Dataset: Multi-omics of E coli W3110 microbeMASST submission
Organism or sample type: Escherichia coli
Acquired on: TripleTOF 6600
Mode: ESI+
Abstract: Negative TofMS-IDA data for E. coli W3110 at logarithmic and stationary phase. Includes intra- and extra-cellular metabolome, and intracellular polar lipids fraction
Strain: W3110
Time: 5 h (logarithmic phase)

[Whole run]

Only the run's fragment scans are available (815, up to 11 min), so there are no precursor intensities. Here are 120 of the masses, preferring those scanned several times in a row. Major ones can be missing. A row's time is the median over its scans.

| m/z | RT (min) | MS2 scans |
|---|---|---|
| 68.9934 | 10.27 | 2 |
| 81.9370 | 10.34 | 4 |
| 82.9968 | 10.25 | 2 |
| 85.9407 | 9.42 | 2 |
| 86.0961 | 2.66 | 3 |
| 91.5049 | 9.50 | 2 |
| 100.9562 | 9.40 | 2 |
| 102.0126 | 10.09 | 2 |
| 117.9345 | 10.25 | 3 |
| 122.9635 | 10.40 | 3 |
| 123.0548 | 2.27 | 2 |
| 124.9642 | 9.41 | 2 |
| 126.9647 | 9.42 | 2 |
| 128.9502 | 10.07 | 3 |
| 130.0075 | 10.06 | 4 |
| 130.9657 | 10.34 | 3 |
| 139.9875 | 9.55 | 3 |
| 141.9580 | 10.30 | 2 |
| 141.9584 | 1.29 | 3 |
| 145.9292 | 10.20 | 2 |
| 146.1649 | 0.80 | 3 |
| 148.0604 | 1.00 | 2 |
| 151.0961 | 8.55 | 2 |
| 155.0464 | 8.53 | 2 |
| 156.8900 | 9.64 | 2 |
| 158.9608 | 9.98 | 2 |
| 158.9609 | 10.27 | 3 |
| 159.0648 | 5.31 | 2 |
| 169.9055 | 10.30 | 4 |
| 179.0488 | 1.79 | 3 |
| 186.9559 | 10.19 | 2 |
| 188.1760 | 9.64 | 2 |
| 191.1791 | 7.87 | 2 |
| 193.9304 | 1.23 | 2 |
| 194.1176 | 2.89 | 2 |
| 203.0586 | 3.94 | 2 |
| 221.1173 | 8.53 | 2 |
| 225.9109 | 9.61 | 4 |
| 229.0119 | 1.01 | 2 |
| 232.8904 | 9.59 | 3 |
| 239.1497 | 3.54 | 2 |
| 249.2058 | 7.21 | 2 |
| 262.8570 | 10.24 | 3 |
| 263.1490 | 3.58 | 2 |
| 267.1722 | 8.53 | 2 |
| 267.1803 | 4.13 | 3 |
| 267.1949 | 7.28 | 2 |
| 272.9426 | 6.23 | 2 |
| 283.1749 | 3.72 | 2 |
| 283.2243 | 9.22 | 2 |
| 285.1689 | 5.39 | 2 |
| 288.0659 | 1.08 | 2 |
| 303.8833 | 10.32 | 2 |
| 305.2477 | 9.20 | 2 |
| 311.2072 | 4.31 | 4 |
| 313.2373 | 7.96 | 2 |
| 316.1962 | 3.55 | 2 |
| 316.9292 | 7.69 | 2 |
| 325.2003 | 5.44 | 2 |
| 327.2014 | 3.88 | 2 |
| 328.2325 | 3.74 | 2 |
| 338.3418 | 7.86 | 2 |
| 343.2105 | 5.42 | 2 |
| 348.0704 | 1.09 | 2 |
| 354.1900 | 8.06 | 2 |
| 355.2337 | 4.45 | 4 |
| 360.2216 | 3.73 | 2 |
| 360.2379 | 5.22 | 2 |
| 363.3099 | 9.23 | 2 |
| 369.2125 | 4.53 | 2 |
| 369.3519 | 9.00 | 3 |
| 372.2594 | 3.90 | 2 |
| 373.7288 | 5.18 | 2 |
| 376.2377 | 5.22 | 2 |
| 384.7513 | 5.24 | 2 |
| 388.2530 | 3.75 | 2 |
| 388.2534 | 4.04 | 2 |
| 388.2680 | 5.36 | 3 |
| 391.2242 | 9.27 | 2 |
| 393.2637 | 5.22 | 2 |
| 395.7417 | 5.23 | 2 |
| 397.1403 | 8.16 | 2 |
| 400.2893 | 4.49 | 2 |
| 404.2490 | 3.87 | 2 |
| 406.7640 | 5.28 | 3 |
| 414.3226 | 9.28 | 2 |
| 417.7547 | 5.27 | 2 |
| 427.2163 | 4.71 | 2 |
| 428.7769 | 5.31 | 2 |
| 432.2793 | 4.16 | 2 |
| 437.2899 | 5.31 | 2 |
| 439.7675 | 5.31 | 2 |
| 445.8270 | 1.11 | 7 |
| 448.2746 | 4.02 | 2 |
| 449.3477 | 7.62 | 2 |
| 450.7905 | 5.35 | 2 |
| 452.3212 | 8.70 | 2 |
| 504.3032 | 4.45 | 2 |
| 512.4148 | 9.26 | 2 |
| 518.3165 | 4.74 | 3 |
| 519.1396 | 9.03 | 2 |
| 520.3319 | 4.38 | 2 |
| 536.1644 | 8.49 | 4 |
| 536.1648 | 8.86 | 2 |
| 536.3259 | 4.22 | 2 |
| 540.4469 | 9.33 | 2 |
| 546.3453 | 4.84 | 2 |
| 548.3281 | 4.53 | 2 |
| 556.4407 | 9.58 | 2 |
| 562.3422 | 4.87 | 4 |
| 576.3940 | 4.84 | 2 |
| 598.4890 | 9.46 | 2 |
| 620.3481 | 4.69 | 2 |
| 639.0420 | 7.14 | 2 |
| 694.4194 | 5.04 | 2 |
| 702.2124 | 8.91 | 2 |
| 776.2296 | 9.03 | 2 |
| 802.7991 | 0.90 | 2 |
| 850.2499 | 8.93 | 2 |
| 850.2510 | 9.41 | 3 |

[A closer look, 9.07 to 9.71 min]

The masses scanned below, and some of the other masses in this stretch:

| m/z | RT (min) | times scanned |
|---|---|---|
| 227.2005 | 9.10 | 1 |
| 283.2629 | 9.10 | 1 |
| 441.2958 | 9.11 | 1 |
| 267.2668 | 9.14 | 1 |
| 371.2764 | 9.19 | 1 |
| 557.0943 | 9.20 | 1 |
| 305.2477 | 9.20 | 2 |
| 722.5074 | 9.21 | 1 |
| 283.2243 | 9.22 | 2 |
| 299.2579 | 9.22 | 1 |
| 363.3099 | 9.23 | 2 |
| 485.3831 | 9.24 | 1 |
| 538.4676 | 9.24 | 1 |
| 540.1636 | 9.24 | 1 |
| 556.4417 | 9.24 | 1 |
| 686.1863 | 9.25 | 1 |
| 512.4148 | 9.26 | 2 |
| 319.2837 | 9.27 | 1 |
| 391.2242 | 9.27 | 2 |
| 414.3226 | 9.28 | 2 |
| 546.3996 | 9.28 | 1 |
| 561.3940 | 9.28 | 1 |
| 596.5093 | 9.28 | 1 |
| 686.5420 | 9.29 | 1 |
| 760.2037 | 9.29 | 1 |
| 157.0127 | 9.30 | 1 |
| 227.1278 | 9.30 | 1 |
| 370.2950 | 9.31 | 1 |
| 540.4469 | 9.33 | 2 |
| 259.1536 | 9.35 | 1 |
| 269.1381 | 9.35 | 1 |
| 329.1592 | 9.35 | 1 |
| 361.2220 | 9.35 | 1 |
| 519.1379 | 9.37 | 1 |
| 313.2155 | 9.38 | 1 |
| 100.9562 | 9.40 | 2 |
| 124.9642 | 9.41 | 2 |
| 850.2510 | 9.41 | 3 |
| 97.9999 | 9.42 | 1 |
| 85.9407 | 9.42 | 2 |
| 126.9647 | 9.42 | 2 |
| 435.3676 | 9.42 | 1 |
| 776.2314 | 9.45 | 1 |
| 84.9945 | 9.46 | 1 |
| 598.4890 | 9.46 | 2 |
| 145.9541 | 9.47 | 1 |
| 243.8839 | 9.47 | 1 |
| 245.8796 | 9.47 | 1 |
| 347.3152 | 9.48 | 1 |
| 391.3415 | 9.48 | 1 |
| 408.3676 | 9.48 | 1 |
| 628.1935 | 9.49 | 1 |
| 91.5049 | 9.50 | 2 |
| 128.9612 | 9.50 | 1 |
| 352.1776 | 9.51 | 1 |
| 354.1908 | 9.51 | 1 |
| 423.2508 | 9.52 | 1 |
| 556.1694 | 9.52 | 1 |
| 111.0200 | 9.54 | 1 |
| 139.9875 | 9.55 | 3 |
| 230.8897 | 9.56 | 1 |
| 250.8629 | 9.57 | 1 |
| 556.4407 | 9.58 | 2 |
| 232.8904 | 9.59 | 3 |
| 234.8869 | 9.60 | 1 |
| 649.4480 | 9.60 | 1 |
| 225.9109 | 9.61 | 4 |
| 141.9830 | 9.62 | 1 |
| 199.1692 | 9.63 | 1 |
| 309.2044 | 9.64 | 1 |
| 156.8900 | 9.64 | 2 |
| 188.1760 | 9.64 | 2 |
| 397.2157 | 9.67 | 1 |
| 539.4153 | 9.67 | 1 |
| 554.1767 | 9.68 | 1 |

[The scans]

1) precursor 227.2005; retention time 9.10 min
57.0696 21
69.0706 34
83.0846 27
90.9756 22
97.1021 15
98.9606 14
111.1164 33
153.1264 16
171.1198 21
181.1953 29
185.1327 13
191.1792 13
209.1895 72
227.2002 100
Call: Fragments: 209.1895 C14H25O+, 181.1953 C13H25+, 111.1164 C8H15+, 69.0706 C5H9+. The ion is C14H27O2+. Estimated probability 1.00.

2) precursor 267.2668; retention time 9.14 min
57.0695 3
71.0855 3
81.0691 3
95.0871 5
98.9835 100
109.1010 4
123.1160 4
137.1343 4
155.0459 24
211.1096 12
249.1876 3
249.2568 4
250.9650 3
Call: Ion formula probably C18H35O+. May be an in-source fragment. Much of the strong signal is not assigned to this ion.

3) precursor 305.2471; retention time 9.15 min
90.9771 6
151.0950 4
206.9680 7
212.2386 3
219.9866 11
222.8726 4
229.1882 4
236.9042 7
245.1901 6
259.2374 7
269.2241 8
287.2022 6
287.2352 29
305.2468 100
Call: Losses from the precursor: H2O to 287.2352, 2 H2O to 269.2241. Fragments: 287.2352 C20H31O+, 269.2241 C20H29+, 245.1901 C17H25O+. Likely formula C20H32O2 ([M+H]+, ion C20H33O2+).

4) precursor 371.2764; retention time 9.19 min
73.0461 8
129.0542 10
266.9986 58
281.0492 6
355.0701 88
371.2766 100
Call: Likely siloxane background ion. Estimated probability 0.95.

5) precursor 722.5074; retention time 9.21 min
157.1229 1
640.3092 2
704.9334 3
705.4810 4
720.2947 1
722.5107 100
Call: Losses from the precursor: NH3 to 705.4810. Low-mass fragments fit 157.1229 C9H17O2+.

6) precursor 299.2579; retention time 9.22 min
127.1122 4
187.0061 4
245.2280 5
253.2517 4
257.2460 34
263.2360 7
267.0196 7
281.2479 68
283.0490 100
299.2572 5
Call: Losses from the precursor: H2O to 281.2479, C2H2O to 257.2460. Assigned product ions: 281.2479 C18H33O2+, 263.2360 C18H31O+, 257.2460 C16H33O2+. Ion formula probably C18H35O3+. Estimated probability 0.68.

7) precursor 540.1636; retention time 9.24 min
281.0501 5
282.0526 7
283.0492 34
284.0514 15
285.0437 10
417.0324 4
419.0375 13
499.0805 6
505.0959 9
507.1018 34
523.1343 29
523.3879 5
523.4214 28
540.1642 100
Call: Losses from the precursor: NH3 to 523.1343. Formula candidates: C17H31N3NaO15+, score 0.61; C23H30N3O10S+, score 0.24; C29H27NNaO8+, score 0.13. The first would be C17H31N3O15 as [M+Na]+. Under C17H31N3NaO15+: peaks explained: 523.1343 C17H28N2NaO15+, 281.0501 C9H13O10+.

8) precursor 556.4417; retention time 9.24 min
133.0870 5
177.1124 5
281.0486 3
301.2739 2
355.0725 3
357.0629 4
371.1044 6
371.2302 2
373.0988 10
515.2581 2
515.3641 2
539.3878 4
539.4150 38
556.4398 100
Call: Fragments: 539.4150 C28H59O9+, 301.2739 C18H37O3+, 177.1124 C8H17O4+. Likely formula C28H58O9 ([M+NH4]+, ion C28H62NO9+). Estimated probability 0.97.
Structure candidates for C28H58O9 [M+NH4]+, most likely first:
- Octaethylene glycol monododecyl ether, CCCCCCCCCCCCOCCOCCOCCOCCOCCOCCOCCOCCO, p=50%
- CCC(C)CCCCCCCCOCCOCCOCCOCCOCCOCCOCCOCCO (in silico), p=3%
- none of these, p=47%

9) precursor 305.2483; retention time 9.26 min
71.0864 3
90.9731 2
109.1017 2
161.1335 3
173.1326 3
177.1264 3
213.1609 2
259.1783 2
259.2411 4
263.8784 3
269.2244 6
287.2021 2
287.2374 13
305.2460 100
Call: Fragments: 287.2374 C20H31O+, 269.2244 C20H29+, 259.2411 C19H31+, 177.1264 C12H17O+, 173.1326 C13H17+, 71.0864 C5H11+. The ion is C20H33O2+. Estimated probability 1.00.
Structure candidates for C20H32O2 [M+H]+, most likely first:
- Drostanolone, CC1CC2(C)C(CCC3C4CCC(O)C4(C)CCC32)CC1=O, p=25%
- mestanolone, CC12CCC(=O)CC1CCC1C2CCC2(C)C1CCC2(C)O, p=3%
- none of these, p=72%

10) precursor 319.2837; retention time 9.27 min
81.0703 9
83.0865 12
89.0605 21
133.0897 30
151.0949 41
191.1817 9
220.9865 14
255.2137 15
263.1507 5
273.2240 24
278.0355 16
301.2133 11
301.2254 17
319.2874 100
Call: Fragment formulas: 151.0949 C6H15O4+, 81.0703 C6H9+. Likely formula C18H38O4 ([M+H]+, ion C18H39O4+).

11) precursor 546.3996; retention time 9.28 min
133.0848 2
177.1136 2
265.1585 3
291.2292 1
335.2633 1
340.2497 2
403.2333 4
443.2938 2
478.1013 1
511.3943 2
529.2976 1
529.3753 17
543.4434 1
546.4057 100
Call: No confident match or formula.

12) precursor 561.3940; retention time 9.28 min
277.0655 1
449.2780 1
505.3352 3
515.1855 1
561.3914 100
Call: Appears at about the same time as scan 8, and together they fit one molecule, C28H58O9, as [M+NH4]+ there and [M+Na]+ here. That would make the ion C28H58NaO9+.

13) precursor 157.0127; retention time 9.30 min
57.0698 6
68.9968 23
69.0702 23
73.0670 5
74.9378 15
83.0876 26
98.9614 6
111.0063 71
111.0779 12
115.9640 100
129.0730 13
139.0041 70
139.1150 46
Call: Losses from the precursor: CH2O2 to 111.0063. Assigned ions: 111.0063 C5H3O3+, 68.9968 C3HO2+. Likely formula C6H4O5 ([M+H]+, ion C6H5O5+).

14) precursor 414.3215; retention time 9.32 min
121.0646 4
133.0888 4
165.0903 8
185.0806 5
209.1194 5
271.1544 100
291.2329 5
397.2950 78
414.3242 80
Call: Losses from the precursor: NH3 to 397.2950. Formula candidates: C23H44NO5+, score 0.89.

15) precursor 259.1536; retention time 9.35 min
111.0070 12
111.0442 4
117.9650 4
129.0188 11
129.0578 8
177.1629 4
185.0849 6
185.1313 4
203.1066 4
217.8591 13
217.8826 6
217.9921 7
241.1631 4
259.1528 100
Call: Low-mass fragments fit 129.0188 C5H5O4+, 111.0442 C6H7O2+.

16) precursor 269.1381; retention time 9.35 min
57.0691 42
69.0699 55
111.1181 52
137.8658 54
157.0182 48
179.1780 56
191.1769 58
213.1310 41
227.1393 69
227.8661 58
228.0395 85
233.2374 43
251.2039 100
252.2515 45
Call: Ion formula probably C14H21O5+. The call may need more than this one scan.

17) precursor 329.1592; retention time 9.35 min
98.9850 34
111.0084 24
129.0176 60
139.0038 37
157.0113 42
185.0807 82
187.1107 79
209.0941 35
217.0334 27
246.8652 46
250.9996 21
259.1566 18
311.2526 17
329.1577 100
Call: Assigned ions: 209.0941 C15H13O+, 187.1107 C13H15O+, 185.0807 C9H13O4+, 129.0176 C5H5O4+. Ion formula probably C16H25O7+.

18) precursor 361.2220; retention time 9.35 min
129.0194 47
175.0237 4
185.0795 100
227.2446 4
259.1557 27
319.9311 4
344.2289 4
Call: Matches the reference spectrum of Tributyl citrate. Formula C18H32O7, ion [M+H]+, structure O(CCCC)C(=O)CC(O)(CC(=O)OCCCC)C(=O)OCCCC. Regioisomers cannot be ruled out by MS2. Class: Organic acids and derivatives > Carboxylic acids and derivatives.

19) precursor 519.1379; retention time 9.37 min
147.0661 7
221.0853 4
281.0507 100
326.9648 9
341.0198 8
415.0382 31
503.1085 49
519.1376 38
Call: Likely siloxane background ion. Estimated probability 0.95.

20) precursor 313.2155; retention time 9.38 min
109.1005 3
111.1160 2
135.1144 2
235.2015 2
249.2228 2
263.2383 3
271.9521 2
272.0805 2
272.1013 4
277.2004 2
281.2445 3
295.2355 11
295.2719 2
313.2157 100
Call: Low-mass fragments fit 111.1160 C8H15+, 109.1005 C8H13+.

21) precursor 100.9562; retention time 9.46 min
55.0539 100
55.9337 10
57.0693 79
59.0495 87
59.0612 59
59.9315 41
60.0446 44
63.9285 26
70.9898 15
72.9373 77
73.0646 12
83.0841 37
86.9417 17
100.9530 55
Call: Losses from the precursor: CH3NO to 55.9337.

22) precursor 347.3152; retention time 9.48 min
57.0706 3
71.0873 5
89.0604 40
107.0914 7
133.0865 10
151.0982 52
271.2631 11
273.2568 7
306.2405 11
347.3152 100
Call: Fragment formulas: 271.2631 C17H35O2+, 57.0706 C4H9+. The ion is C20H43O4+.

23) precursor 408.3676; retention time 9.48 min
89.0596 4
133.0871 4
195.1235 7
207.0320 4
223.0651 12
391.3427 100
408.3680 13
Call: Likely formula C22H46O5 ([M+NH4]+, ion C22H50NO5+). Estimated probability 0.97. Likely class: Organooxygen compounds.
Structure candidates for C22H46O5 [M+NH4]+, most likely first:
- 2-[2-[2-(2-tetradecoxyethoxy)ethoxy]ethoxy]ethanol, CCCCCCCCCCCCCCOCCOCCOCCOCCO, p=48%
- none of these, p=52%

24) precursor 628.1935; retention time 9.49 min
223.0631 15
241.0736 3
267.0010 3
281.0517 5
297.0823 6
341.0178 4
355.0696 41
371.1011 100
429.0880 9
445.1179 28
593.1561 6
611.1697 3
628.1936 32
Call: Likely siloxane background ion. Estimated probability 0.95.

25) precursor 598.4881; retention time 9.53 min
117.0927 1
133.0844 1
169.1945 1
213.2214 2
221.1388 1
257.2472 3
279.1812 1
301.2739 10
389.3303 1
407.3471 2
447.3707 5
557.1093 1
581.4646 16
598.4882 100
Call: Formula candidates: C35H65N3NaO3+, score 0.09.

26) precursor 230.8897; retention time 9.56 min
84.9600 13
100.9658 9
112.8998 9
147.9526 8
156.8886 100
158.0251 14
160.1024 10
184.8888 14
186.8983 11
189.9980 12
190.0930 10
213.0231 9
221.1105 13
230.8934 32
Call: Losses from the precursor: CO2 to 186.8983. Ion formula probably C4HBrNaO5+. Much of the strong signal is not assigned to this ion.

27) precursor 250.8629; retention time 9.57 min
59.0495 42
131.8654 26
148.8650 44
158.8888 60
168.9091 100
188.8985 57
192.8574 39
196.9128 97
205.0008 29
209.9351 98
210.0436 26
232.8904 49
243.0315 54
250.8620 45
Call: No confident match or formula.

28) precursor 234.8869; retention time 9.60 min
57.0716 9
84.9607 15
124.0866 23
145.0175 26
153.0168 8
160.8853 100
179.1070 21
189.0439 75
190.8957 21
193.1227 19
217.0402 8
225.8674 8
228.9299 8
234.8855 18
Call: Losses from the precursor: CO2 to 190.8957, C2H2O3 to 160.8853.

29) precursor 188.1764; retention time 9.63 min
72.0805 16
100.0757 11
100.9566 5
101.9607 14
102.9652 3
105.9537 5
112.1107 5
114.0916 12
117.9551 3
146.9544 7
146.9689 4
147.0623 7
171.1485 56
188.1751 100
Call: Losses from the precursor: NH3 to 171.1485. Assigned product ions: 171.1485 C9H19N2O+, 114.0916 C6H12NO+, 100.0757 C5H10NO+, 72.0805 C4H10N+. Tentatively N1-Acetylspermidine, CC(=O)NCCCNCCCCN or a related isomer (C9H21N3O, [M+H]+). Estimated probability 0.56.

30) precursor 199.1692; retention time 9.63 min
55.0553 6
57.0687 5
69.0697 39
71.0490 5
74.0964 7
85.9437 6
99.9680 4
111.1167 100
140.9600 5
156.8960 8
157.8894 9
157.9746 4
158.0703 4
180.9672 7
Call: The ion is C12H23O2+. This scan alone may not settle the call. Estimated probability 0.98.
Structure candidates, most likely first:
- CC(C)C(=O)OCC(C)(C)C(O)C(C)C as [M+H-H2O]+, p=14%
- (1-hydroxy-2,2,4-trimethylpentan-3-yl) 2-methylpropanoate, CC(C)C(=O)OC(C(C)C)C(C)(C)CO as [M+H-H2O]+, p=6%
- [(Z)-oct-5-enyl] 2-methylpropanoate, CCC=CCCCCOC(=O)C(C)C as [M+H]+, p=4%
- none of these, p=76%

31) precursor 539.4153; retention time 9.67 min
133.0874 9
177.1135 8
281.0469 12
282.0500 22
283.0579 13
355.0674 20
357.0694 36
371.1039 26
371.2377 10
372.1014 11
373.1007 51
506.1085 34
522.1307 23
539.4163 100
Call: Ion formula probably C28H59O9+.

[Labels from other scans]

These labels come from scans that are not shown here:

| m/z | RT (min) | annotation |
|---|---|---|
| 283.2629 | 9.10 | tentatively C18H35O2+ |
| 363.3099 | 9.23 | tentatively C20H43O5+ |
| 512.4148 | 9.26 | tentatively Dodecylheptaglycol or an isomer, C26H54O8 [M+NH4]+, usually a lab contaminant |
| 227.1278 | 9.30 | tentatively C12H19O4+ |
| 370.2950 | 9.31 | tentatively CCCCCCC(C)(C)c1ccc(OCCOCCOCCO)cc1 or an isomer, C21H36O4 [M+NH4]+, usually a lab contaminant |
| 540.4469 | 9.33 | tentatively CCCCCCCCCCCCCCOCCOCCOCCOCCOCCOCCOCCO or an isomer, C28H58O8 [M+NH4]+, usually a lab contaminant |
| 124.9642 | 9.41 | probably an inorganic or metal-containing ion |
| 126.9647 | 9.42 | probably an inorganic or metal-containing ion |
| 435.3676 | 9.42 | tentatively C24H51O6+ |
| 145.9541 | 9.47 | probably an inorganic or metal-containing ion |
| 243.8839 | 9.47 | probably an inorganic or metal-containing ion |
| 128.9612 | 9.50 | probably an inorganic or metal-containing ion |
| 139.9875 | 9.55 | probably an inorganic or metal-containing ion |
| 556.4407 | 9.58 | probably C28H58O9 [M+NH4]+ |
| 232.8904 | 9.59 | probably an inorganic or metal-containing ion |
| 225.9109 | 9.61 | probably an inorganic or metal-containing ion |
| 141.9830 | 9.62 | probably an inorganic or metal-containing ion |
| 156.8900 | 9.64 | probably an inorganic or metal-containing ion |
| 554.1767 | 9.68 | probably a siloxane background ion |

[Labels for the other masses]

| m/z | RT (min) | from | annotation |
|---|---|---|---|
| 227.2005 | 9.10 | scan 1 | C14H27O2+ |
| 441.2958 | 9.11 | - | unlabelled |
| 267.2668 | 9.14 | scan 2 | tentatively C18H35O+ (the spectrum may be mixed) |
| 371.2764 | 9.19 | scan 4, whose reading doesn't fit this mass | unlabelled |
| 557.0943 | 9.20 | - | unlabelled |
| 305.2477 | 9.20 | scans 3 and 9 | probably C20H32O2 [M+H]+ |
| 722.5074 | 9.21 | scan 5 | unlabelled |
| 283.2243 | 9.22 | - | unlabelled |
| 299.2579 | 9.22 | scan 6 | tentatively C18H35O3+ |
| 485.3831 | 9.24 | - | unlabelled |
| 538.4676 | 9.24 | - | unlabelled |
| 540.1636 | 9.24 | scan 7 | unlabelled |
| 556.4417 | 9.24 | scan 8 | probably C28H58O9 [M+NH4]+ |
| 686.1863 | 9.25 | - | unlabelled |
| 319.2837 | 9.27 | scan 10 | probably C18H38O4 [M+H]+ |
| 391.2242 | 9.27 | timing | probably [M+K]+ of the molecule that gives 370.2950 (tentatively CCCCCCC(C)(C)c1ccc(OCCOCCOCCO)cc1 or an isomer), usually a lab contaminant |
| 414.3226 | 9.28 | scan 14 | unlabelled |
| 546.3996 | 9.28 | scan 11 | unlabelled |
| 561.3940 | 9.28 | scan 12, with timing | probably [M+Na]+ of the molecule that gives 556.4417 (C28H58O9) |
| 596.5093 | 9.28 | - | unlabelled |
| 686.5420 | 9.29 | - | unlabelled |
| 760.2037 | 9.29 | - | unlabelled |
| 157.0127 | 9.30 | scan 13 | probably C6H4O5 [M+H]+ |
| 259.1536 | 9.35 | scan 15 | unlabelled |
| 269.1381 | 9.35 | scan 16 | tentatively C14H21O5+ |
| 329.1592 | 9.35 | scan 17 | tentatively C16H25O7+ |
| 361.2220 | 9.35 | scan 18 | putatively Tributyl citrate, C18H32O7 [M+H]+, usually a lab contaminant |
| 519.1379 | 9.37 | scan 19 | probably a siloxane background ion |
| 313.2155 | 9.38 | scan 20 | unlabelled |
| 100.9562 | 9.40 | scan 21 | unlabelled |
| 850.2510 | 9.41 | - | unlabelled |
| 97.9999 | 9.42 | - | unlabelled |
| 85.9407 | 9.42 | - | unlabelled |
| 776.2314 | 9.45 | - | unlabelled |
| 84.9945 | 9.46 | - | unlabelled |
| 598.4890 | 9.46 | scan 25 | unlabelled |
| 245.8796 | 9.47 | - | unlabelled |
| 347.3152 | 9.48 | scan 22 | probably C20H43O4+ |
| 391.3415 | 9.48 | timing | probably [M+H]+ of the molecule that gives 408.3676 (C22H46O5) |
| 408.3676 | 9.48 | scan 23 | probably C22H46O5 [M+NH4]+ |
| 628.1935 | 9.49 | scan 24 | probably a siloxane background ion |
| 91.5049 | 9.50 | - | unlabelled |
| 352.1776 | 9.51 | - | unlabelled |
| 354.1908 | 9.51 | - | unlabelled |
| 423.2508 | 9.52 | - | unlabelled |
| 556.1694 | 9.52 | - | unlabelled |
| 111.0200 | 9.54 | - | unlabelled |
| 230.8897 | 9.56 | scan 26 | tentatively C4HBrNaO5+ (the spectrum may be mixed) |
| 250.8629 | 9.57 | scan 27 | unlabelled |
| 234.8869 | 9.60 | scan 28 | unlabelled |
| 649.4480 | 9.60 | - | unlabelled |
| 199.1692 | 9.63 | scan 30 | probably C12H23O2+ |
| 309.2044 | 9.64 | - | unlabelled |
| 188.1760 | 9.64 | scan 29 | tentatively N1-Acetylspermidine or an isomer, C9H21N3O [M+H]+ |
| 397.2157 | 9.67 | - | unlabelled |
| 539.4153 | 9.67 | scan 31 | tentatively C28H59O9+, in a PEG-type series, so probably a contaminant |

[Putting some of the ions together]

- At 9.24 min, 2 masses probably come from one molecule, C28H58O9: 556.4417 [M+NH4]+ and 561.3940 [M+Na]+.
- At 9.31 min, 2 masses probably come from one molecule, tentatively CCCCCCC(C)(C)c1ccc(OCCOCCOCCO)cc1 or an isomer (C21H36O4), usually a lab contaminant: 370.2950 [M+NH4]+ and 391.2242 [M+K]+.
- At 9.48 min, 2 masses probably come from one molecule, C22H46O5: 408.3676 [M+NH4]+ and 391.3415 [M+H]+.